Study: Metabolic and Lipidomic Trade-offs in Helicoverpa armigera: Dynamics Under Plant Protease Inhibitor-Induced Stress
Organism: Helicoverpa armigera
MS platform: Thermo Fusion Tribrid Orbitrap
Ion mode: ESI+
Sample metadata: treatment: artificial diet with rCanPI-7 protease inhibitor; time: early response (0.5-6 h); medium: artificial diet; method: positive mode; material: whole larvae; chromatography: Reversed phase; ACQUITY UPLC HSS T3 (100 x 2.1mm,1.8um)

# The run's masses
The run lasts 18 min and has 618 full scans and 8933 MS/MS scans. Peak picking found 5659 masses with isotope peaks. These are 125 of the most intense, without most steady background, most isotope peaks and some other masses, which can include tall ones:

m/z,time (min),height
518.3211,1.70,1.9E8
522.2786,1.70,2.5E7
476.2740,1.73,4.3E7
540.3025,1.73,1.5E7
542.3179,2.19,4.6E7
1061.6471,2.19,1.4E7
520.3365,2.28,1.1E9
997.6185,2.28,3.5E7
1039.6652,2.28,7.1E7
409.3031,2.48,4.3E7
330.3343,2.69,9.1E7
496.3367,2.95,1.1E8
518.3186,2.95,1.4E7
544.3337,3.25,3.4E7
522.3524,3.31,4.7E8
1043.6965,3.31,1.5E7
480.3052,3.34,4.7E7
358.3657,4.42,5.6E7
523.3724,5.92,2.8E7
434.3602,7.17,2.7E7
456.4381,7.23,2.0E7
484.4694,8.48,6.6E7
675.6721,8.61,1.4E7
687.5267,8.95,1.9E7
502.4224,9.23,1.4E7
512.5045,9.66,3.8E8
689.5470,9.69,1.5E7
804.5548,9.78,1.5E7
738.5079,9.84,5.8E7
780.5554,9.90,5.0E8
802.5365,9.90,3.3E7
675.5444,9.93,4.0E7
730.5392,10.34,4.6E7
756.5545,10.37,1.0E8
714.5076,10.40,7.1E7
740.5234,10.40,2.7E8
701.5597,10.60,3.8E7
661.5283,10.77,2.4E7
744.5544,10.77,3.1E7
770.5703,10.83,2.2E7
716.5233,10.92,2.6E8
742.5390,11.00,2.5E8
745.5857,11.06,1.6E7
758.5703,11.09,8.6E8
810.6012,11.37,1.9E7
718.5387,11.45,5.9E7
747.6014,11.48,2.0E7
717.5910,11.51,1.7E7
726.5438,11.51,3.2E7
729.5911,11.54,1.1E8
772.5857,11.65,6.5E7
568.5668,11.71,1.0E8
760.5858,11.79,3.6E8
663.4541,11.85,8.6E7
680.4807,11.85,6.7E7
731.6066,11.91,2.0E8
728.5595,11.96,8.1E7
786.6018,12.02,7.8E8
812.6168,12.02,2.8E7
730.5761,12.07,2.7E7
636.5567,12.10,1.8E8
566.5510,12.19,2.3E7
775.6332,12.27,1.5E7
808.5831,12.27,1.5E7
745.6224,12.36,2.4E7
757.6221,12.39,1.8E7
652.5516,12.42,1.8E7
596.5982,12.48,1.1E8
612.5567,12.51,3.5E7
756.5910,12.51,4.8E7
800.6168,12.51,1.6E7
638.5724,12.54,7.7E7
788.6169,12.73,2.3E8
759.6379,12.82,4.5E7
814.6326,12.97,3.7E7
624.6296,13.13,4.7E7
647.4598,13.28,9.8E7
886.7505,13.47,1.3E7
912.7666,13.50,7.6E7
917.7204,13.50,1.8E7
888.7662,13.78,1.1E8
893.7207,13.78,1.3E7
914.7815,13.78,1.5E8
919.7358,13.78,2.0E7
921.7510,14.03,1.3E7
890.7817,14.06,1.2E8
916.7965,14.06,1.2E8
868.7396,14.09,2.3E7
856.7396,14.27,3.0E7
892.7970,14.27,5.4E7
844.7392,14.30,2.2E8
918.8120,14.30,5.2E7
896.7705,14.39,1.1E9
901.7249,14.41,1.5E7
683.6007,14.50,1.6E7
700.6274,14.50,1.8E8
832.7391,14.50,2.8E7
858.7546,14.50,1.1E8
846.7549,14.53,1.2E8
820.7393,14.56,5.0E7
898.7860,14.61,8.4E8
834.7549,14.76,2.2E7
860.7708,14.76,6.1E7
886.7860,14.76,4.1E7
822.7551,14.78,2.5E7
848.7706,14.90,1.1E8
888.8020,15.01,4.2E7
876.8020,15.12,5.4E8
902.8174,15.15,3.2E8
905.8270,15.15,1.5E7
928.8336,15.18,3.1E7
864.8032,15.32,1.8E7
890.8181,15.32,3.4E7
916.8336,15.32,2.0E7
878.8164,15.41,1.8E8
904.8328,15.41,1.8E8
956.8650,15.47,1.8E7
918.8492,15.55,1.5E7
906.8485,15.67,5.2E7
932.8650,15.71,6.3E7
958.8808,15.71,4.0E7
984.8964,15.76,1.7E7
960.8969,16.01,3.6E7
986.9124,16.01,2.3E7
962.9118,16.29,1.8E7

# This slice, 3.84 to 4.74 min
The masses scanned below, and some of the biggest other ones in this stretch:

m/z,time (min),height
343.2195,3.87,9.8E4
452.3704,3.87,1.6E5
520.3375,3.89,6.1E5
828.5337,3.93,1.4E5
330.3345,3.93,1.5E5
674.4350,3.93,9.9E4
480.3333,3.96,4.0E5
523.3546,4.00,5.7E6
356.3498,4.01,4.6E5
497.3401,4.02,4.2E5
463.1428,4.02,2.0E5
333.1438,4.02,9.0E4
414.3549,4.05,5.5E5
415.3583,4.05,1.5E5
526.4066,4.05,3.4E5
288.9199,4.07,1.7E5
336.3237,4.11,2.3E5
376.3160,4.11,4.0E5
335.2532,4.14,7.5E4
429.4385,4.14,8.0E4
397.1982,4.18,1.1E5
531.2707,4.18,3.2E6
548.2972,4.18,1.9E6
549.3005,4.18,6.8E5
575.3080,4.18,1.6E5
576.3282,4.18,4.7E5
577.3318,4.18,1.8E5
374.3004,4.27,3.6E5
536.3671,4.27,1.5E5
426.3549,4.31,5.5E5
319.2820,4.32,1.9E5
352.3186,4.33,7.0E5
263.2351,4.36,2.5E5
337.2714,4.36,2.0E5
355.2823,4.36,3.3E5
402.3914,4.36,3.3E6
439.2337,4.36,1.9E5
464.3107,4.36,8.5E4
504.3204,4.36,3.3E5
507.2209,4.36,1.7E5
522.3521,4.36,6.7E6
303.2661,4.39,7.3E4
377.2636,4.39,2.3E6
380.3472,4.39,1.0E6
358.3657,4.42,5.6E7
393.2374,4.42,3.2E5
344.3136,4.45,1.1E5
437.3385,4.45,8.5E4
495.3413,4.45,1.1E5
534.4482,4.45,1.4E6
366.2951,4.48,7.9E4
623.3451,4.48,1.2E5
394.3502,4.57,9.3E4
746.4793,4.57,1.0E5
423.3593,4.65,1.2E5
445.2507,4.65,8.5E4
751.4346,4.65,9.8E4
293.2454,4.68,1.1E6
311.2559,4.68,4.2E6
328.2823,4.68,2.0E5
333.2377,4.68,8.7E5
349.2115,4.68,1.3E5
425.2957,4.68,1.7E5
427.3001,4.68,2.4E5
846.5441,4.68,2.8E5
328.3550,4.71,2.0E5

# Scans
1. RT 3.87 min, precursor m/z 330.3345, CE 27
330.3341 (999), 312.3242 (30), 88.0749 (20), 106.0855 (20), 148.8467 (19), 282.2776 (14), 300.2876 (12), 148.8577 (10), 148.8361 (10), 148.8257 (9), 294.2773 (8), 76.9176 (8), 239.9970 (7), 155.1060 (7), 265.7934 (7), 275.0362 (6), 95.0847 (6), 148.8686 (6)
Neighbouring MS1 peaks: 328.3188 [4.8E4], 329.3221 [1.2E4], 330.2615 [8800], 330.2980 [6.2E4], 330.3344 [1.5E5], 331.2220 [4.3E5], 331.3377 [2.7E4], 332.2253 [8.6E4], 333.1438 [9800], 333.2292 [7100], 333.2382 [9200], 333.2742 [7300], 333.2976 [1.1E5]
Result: Composition C20H44NO2+; not identified further. This scan alone may not settle the call.
Peak assignments:
330.3341 precursor
312.3242 C20H42NO+ loss of H2O
300.2876 C18H38NO2+ loss of C2H6
282.2776 C18H36NO+
95.0847 C7H11+

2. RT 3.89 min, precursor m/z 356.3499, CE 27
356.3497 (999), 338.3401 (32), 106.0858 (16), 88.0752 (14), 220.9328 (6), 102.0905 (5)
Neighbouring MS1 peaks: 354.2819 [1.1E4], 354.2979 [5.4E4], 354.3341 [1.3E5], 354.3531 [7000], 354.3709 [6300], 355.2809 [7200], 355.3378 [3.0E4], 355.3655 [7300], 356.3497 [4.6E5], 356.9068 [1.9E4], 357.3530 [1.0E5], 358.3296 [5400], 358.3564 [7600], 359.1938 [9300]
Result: Tentatively n-oleyldiethanolamine, CCCCCCCCC=CCCCCCCCCN(CCO)CCO or a related isomer (C22H45NO2, [M+H]+).
Peak assignments:
356.3497 precursor
338.3401 C22H44NO+ loss of H2O
106.0858 C4H12NO2+
102.0905 C5H12NO+
88.0752 C4H10NO+

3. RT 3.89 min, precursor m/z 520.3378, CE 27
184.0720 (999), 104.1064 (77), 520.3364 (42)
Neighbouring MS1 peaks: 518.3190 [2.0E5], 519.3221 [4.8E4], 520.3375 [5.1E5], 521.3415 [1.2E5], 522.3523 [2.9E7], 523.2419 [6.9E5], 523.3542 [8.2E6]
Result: C26H51NO7P+; most likely C26H50NO7P as [M+H]+. No structure assigned. Class: Glycerophospholipids.
Peak assignments:
520.3364 precursor
184.0720 C5H15NO4P+
104.1064 C5H14NO+

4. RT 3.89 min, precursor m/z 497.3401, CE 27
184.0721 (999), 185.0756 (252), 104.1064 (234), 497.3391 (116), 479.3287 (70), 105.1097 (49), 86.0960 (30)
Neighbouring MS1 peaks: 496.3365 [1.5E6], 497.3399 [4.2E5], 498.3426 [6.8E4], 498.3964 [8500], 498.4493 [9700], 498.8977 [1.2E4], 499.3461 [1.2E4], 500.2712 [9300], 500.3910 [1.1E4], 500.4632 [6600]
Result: Best ion formula, uncertain: C24H51NO7P+. Class: Glycerophospholipids. What was isolated is the M+1 isotope of that ion.

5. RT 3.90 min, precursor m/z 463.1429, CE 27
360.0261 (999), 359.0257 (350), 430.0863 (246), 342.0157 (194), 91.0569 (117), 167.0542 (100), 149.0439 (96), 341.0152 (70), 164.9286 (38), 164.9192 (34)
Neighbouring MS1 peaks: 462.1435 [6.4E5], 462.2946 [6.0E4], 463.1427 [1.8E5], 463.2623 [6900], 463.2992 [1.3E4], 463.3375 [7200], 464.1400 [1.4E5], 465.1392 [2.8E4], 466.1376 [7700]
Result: Reads as siloxane background ion. This scan alone may not settle the call.

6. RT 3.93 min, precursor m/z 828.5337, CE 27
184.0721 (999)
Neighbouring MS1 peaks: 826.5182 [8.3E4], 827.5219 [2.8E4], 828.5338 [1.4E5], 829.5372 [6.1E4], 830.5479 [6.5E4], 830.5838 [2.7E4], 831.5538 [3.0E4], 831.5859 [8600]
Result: Probably PC 36:5;O3, C44H78NO11P, as [M+H]+.
Peak assignments:
184.0721 C5H15NO4P+

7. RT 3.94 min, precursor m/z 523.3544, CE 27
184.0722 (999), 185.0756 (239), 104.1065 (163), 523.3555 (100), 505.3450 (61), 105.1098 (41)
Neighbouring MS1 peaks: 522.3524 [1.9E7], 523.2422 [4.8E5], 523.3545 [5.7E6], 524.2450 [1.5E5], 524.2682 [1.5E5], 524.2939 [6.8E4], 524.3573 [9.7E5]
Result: Best ion formula, uncertain: C26H53NO7P+. Class: Glycerophospholipids. What was isolated is the M+1 isotope of that ion.

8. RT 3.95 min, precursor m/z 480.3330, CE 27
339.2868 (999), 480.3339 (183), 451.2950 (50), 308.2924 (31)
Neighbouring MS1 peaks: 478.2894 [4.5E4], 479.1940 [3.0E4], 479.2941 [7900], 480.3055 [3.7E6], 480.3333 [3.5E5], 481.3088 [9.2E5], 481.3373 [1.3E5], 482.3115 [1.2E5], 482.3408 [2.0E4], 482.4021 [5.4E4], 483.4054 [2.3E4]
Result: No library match. Formula candidates: C27H46NO6+ 0.72. Top candidate: [M+H]+ of C27H45NO6. The spectrum may be mixed.

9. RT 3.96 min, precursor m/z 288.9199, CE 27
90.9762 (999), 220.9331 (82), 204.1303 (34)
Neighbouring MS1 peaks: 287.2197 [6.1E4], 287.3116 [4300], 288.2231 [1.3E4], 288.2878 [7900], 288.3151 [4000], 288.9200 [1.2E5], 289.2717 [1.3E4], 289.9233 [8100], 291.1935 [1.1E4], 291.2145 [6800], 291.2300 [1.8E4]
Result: Reads as inorganic or metal-containing ion.

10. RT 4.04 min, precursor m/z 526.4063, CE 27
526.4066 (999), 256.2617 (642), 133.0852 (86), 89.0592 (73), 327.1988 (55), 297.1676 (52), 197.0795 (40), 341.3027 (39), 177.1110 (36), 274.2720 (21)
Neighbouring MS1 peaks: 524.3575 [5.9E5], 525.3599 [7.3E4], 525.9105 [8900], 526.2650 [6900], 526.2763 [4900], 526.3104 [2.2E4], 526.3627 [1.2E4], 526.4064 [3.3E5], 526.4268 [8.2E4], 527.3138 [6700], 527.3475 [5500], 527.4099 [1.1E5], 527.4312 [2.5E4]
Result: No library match. Formula candidates: C30H56NO6+ 0.73; C28H57NNaO6+ 0.11. Top candidate: [M+H]+ of C30H55NO6. Under C30H56NO6+: assigned product ions: 341.3027 C21H41O3+, 297.1676 C16H25O5+, 256.2617 C16H34NO+, 197.0795 C10H13O4+.

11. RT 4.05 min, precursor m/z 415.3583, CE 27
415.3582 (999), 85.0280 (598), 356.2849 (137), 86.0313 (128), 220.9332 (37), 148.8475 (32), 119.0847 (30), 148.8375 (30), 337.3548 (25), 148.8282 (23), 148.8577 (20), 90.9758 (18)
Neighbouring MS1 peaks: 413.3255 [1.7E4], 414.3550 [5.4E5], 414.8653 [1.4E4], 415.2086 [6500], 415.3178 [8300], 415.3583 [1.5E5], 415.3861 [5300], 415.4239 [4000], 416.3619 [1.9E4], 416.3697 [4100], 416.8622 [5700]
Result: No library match. No formula scored well. Neutral losses: C3H9N to 356.2849. Small ions: 119.0847 C9H11+, 85.0280 C4H5O2+.

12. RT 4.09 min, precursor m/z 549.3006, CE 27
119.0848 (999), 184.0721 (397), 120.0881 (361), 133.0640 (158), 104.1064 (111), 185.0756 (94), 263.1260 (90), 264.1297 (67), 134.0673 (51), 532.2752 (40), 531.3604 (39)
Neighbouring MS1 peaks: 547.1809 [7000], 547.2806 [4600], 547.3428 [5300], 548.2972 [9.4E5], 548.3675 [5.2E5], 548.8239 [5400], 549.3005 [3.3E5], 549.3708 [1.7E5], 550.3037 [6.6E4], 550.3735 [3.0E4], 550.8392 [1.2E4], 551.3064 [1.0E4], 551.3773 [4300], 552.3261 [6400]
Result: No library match. No formula scored well. Small ions: 119.0848 C9H11+, 104.1064 C5H14NO+.

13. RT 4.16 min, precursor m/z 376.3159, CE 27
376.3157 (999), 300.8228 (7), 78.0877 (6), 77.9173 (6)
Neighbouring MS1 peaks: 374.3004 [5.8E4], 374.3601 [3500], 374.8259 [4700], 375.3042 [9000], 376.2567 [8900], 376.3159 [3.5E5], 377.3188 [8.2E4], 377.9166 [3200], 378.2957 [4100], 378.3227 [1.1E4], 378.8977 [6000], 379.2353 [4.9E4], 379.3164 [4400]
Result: Best ion formula, uncertain: C22H43NNaO2+. This ion alone may not settle the call.

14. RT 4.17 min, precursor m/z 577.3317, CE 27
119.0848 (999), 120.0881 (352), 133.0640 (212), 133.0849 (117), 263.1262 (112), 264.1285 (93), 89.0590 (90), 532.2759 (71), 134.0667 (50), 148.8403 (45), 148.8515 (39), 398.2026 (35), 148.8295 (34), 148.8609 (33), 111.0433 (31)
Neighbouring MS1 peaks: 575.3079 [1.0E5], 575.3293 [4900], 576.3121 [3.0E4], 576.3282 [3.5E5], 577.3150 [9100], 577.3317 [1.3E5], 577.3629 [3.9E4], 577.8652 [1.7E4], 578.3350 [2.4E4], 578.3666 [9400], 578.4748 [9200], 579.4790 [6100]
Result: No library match. No formula scored well. Small ions: 119.0848 C9H11+, 89.0590 C4H9O2+.

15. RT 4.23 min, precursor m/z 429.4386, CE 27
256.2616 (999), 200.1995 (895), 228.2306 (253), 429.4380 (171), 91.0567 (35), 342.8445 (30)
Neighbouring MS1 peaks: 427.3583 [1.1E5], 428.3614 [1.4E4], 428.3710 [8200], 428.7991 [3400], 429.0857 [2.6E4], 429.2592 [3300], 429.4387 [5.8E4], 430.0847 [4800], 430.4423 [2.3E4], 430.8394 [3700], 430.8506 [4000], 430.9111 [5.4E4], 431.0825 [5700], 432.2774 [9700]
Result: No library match. Formula candidates: C26H57N2O2+ 0.26.

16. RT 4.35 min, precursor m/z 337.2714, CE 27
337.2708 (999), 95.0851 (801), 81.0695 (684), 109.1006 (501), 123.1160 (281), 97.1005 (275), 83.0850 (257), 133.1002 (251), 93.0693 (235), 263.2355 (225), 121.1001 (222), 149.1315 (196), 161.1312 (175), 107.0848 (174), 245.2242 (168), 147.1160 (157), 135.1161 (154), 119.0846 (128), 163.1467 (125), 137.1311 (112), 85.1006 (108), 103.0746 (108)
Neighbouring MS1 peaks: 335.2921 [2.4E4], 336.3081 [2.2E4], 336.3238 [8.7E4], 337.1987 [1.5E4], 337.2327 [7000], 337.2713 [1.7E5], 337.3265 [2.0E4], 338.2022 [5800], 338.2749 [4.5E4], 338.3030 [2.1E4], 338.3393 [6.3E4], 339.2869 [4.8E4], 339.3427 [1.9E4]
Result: C21H37O3+; most likely C21H38O4 as [M+H-H2O]+. No structure assigned.
Peak assignments:
337.2708 precursor
263.2355 C18H31O+ loss of C3H6O2
245.2242 C18H29+ loss of C3H8O3
163.1467 C12H19+
161.1312 C12H17+
149.1315 C11H17+
147.1160 C11H15+
137.1311 C10H17+
135.1161 C10H15+
133.1002 C10H13+
123.1160 C9H15+
121.1001 C9H13+
119.0846 C9H11+
109.1006 C8H13+
107.0848 C8H11+
103.0746 C5H11O2+
97.1005 C7H13+
95.0851 C7H11+
93.0693 C7H9+
85.1006 C6H13+
83.0850 C6H11+
81.0695 C6H9+

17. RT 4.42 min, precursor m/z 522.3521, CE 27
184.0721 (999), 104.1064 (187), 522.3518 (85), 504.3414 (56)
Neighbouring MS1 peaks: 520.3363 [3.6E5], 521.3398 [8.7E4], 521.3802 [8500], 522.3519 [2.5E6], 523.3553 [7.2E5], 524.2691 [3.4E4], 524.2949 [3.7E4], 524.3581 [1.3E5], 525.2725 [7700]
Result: Composition C26H53NO7P+; not identified further. Class: Glycerophospholipids.
Peak assignments:
522.3518 precursor
504.3414 C26H51NO6P+ loss of H2O
184.0721 C5H15NO4P+
104.1064 C5H14NO+

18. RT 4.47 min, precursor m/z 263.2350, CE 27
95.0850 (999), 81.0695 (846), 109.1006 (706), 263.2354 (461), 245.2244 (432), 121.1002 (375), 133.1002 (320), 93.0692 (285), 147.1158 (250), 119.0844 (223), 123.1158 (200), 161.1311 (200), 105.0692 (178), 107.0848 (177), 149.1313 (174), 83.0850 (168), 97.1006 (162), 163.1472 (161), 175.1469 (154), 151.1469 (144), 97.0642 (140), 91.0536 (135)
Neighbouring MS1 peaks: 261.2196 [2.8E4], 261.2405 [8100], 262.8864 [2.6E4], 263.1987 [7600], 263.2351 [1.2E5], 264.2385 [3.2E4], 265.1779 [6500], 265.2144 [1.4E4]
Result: Composition C18H31O+; not identified further.
Peak assignments:
263.2354 precursor
245.2244 C18H29+ loss of H2O
175.1469 C13H19+ loss of C5H12O
163.1472 C12H19+
161.1311 C12H17+
151.1469 C11H19+
149.1313 C11H17+
147.1158 C11H15+
133.1002 C10H13+
123.1158 C9H15+
121.1002 C9H13+
119.0844 C9H11+
109.1006 C8H13+
107.0848 C8H11+
105.0692 C8H9+
97.1006 C7H13+
97.0642 C6H9O+
95.0850 C7H11+
93.0692 C7H9+
91.0536 C7H7+
83.0850 C6H11+
81.0695 C6H9+

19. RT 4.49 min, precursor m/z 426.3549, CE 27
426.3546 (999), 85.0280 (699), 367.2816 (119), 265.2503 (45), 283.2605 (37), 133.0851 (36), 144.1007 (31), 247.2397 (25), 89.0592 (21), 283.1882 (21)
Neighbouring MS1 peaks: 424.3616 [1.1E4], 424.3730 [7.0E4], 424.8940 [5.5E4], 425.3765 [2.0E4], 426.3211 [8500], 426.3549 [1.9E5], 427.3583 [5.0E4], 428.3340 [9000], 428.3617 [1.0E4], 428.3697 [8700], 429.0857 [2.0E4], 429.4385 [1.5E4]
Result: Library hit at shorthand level: CAR 18:1 | C25H47NO4 | [M+H]+.
Peak assignments:
426.3546 precursor
367.2816 C22H39O4+ loss of C3H9N
283.1882 C16H27O4+
265.2503 C18H33O+
247.2397 C18H31+
144.1007 C7H14NO2+
85.0280 C4H5O2+

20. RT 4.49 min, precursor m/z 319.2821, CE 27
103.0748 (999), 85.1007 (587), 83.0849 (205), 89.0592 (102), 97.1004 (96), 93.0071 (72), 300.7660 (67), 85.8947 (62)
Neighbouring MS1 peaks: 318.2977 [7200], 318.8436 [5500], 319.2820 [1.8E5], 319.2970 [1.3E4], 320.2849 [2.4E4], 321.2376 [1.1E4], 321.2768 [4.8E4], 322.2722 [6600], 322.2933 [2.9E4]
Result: C18H39O4+; most likely C18H38O4 as [M+H]+. No structure assigned. Class: Organooxygen compounds.
Peak assignments:
103.0748 C5H11O2+
97.1004 C7H13+
85.1007 C6H13+
83.0849 C6H11+
Possible structures for C18H38O4 [M+H]+ (probability):
0.11 1-[2-[2-(2-methoxyethoxy)ethoxy]ethoxy]undecane, CCCCCCCCCCCOCCOCCOCCOC
0.89 other

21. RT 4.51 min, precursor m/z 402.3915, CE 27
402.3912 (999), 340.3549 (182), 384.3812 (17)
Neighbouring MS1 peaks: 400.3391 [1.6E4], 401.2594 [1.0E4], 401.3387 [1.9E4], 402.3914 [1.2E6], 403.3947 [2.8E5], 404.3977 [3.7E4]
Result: C24H52NO3+; most likely C24H51NO3 as [M+H]+. No structure assigned. Class: Organonitrogen compounds.
Peak assignments:
402.3912 precursor
384.3812 C24H50NO2+ loss of H2O
340.3549 C22H46NO+ loss of C2H6O2
Possible structures for C24H51NO3 [M+H]+ (probability):
0.49 2-[2-(2-hydroxyethoxy)ethyl-octadecylamino]ethanol, CCCCCCCCCCCCCCCCCCN(CCO)CCOCCO
0.51 other

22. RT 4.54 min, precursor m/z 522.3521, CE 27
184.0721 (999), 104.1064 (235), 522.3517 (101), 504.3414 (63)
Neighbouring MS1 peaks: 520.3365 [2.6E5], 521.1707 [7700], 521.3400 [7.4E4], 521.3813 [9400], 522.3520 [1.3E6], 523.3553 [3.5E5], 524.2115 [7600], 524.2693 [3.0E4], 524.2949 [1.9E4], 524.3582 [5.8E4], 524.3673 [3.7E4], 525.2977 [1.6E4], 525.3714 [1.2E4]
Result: LPC 18:1, C26H52NO7P, [M+H]+ (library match).
Peak assignments:
522.3517 precursor
504.3414 C26H51NO6P+ loss of H2O
184.0721 C5H15NO4P+
104.1064 C5H14NO+

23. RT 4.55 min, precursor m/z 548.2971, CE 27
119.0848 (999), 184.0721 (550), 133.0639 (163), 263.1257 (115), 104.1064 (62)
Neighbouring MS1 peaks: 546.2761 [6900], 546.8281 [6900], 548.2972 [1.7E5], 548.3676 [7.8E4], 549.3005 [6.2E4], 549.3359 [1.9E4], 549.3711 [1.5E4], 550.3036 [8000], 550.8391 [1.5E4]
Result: Composition C24H48NNaO9P+; not identified further. This ion alone may not settle the call.
Peak assignments:
133.0639 C9H9O+
119.0848 C9H11+
104.1064 C5H14NO+

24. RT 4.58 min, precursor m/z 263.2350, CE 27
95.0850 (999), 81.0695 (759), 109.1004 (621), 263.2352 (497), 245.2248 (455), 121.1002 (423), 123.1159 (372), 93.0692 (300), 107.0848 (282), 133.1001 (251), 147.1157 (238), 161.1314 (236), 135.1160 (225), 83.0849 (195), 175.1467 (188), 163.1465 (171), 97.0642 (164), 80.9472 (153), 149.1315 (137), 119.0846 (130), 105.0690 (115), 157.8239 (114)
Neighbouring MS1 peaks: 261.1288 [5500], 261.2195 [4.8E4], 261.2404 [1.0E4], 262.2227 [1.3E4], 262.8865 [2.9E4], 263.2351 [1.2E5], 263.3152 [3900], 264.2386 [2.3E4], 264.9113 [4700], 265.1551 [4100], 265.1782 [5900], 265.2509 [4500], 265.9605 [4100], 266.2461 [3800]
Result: Composition C18H31O+; not identified further.
Peak assignments:
263.2352 precursor
245.2248 C18H29+ loss of H2O
175.1467 C13H19+ loss of C5H12O
163.1465 C12H19+
161.1314 C12H17+
149.1315 C11H17+
147.1157 C11H15+
135.1160 C10H15+
133.1001 C10H13+
123.1159 C9H15+
121.1002 C9H13+
119.0846 C9H11+
109.1004 C8H13+
107.0848 C8H11+
105.0690 C8H9+
97.0642 C6H9O+
95.0850 C7H11+
93.0692 C7H9+
83.0849 C6H11+
81.0695 C6H9+

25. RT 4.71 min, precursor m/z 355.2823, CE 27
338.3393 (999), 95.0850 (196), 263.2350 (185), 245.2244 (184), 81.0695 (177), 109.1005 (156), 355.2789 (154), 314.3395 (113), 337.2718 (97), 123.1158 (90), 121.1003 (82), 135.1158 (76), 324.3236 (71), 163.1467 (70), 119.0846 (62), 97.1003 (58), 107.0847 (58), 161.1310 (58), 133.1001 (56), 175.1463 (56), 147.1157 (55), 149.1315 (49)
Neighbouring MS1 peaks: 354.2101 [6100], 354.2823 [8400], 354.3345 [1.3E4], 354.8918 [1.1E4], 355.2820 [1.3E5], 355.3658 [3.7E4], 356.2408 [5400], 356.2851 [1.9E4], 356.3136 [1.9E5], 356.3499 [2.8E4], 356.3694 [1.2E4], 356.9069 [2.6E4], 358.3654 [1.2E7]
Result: Composition C21H39O4+; not identified further.

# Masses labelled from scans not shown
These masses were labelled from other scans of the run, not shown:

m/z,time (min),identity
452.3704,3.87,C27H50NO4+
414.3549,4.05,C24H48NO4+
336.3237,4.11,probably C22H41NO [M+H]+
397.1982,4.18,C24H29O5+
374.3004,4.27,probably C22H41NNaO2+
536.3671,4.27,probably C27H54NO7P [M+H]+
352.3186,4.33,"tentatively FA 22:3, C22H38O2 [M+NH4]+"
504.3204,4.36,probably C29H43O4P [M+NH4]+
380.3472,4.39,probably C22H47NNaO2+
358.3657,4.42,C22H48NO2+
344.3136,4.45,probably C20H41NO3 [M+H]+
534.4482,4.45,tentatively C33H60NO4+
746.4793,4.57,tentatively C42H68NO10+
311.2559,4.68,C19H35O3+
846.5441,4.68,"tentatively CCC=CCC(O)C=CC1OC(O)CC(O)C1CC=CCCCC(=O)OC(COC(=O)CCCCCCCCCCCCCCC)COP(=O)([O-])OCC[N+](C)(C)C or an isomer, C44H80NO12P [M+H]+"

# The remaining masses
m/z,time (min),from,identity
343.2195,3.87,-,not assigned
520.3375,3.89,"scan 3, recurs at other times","probably C26H50NO7P [M+H]+ (perhaps background, or a peak's tail)"
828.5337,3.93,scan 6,"likely PC 36:5;O3, C44H78NO11P [M+H]+"
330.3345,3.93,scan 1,probably C20H44NO2+
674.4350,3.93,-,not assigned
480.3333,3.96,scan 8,not assigned
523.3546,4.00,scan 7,perhaps an isotope peak of C26H53NO7P+
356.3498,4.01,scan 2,"tentatively n-oleyldiethanolamine or an isomer, C22H45NO2 [M+H]+, usually a lab contaminant"
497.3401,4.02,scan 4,perhaps an isotope peak of C24H51NO7P+
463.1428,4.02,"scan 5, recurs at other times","probably a siloxane background ion (perhaps background, or a peak's tail)"
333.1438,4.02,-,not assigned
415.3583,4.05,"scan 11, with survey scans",probably an isotope peak of 414.3549
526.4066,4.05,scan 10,not assigned
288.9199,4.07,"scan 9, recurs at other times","probably an inorganic or metal-containing ion (perhaps background, or a peak's tail)"
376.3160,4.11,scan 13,tentatively C22H43NNaO2+
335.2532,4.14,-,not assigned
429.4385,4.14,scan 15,not assigned
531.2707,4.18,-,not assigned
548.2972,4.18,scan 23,probably C24H48NNaO9P+
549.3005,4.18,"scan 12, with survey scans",probably an isotope peak of 548.2972
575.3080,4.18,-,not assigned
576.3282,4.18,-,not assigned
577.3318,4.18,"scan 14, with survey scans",probably an isotope peak of 576.3282
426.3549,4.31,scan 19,"putatively CAR 18:1, C25H47NO4 [M+H]+"
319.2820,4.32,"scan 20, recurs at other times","probably C18H38O4 [M+H]+ (perhaps background, or a peak's tail)"
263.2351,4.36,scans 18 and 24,C18H31O+
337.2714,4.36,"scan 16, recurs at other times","probably C21H38O4 [M+H-H2O]+ (perhaps background, or a peak's tail)"
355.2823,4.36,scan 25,"probably C21H39O4+, which with 377.2636 and 393.2374 fits [M+H]+ of C21H38O4"
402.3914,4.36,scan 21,probably C24H51NO3 [M+H]+
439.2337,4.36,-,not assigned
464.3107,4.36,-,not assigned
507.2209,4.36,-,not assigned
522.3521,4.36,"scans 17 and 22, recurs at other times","putatively LPC 18:1, C26H52NO7P [M+H]+ (perhaps background, or a peak's tail)"
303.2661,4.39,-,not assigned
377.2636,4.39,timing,probably [M+Na]+ of the molecule that gives 355.2823 (C21H38O4)
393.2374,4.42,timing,probably [M+K]+ of the molecule that gives 355.2823 (C21H38O4)
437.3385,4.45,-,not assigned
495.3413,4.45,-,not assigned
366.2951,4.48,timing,probably [M+Na]+ of the molecule that gives 344.3136 (C20H41NO3)
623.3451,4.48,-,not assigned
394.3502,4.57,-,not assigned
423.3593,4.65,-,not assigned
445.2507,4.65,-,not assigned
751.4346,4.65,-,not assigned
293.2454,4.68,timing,probably [M+H-H2O]+ of the molecule that gives 311.2559 (C19H34O3)
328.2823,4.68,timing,probably [M+NH4]+ of the molecule that gives 311.2559 (C19H34O3)
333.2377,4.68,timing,probably [M+Na]+ of the molecule that gives 311.2559 (C19H34O3)
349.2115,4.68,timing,probably [M+K]+ of the molecule that gives 311.2559 (C19H34O3)
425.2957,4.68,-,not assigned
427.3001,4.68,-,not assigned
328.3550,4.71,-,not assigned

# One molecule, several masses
- At 4.36 min, 3 masses probably come from one molecule, C21H38O4: 355.2823 [M+H]+, 377.2636 [M+Na]+ and 393.2374 [M+K]+.
- At 4.45 min, 2 masses probably come from one molecule, C20H41NO3: 344.3136 [M+H]+ and 366.2951 [M+Na]+.
- At 4.68 min, 5 masses probably come from one molecule, C19H34O3: 311.2559 [M+H]+, 333.2377 [M+Na]+, 328.2823 [M+NH4]+, 349.2115 [M+K]+ and 293.2454 [M+H-H2O]+.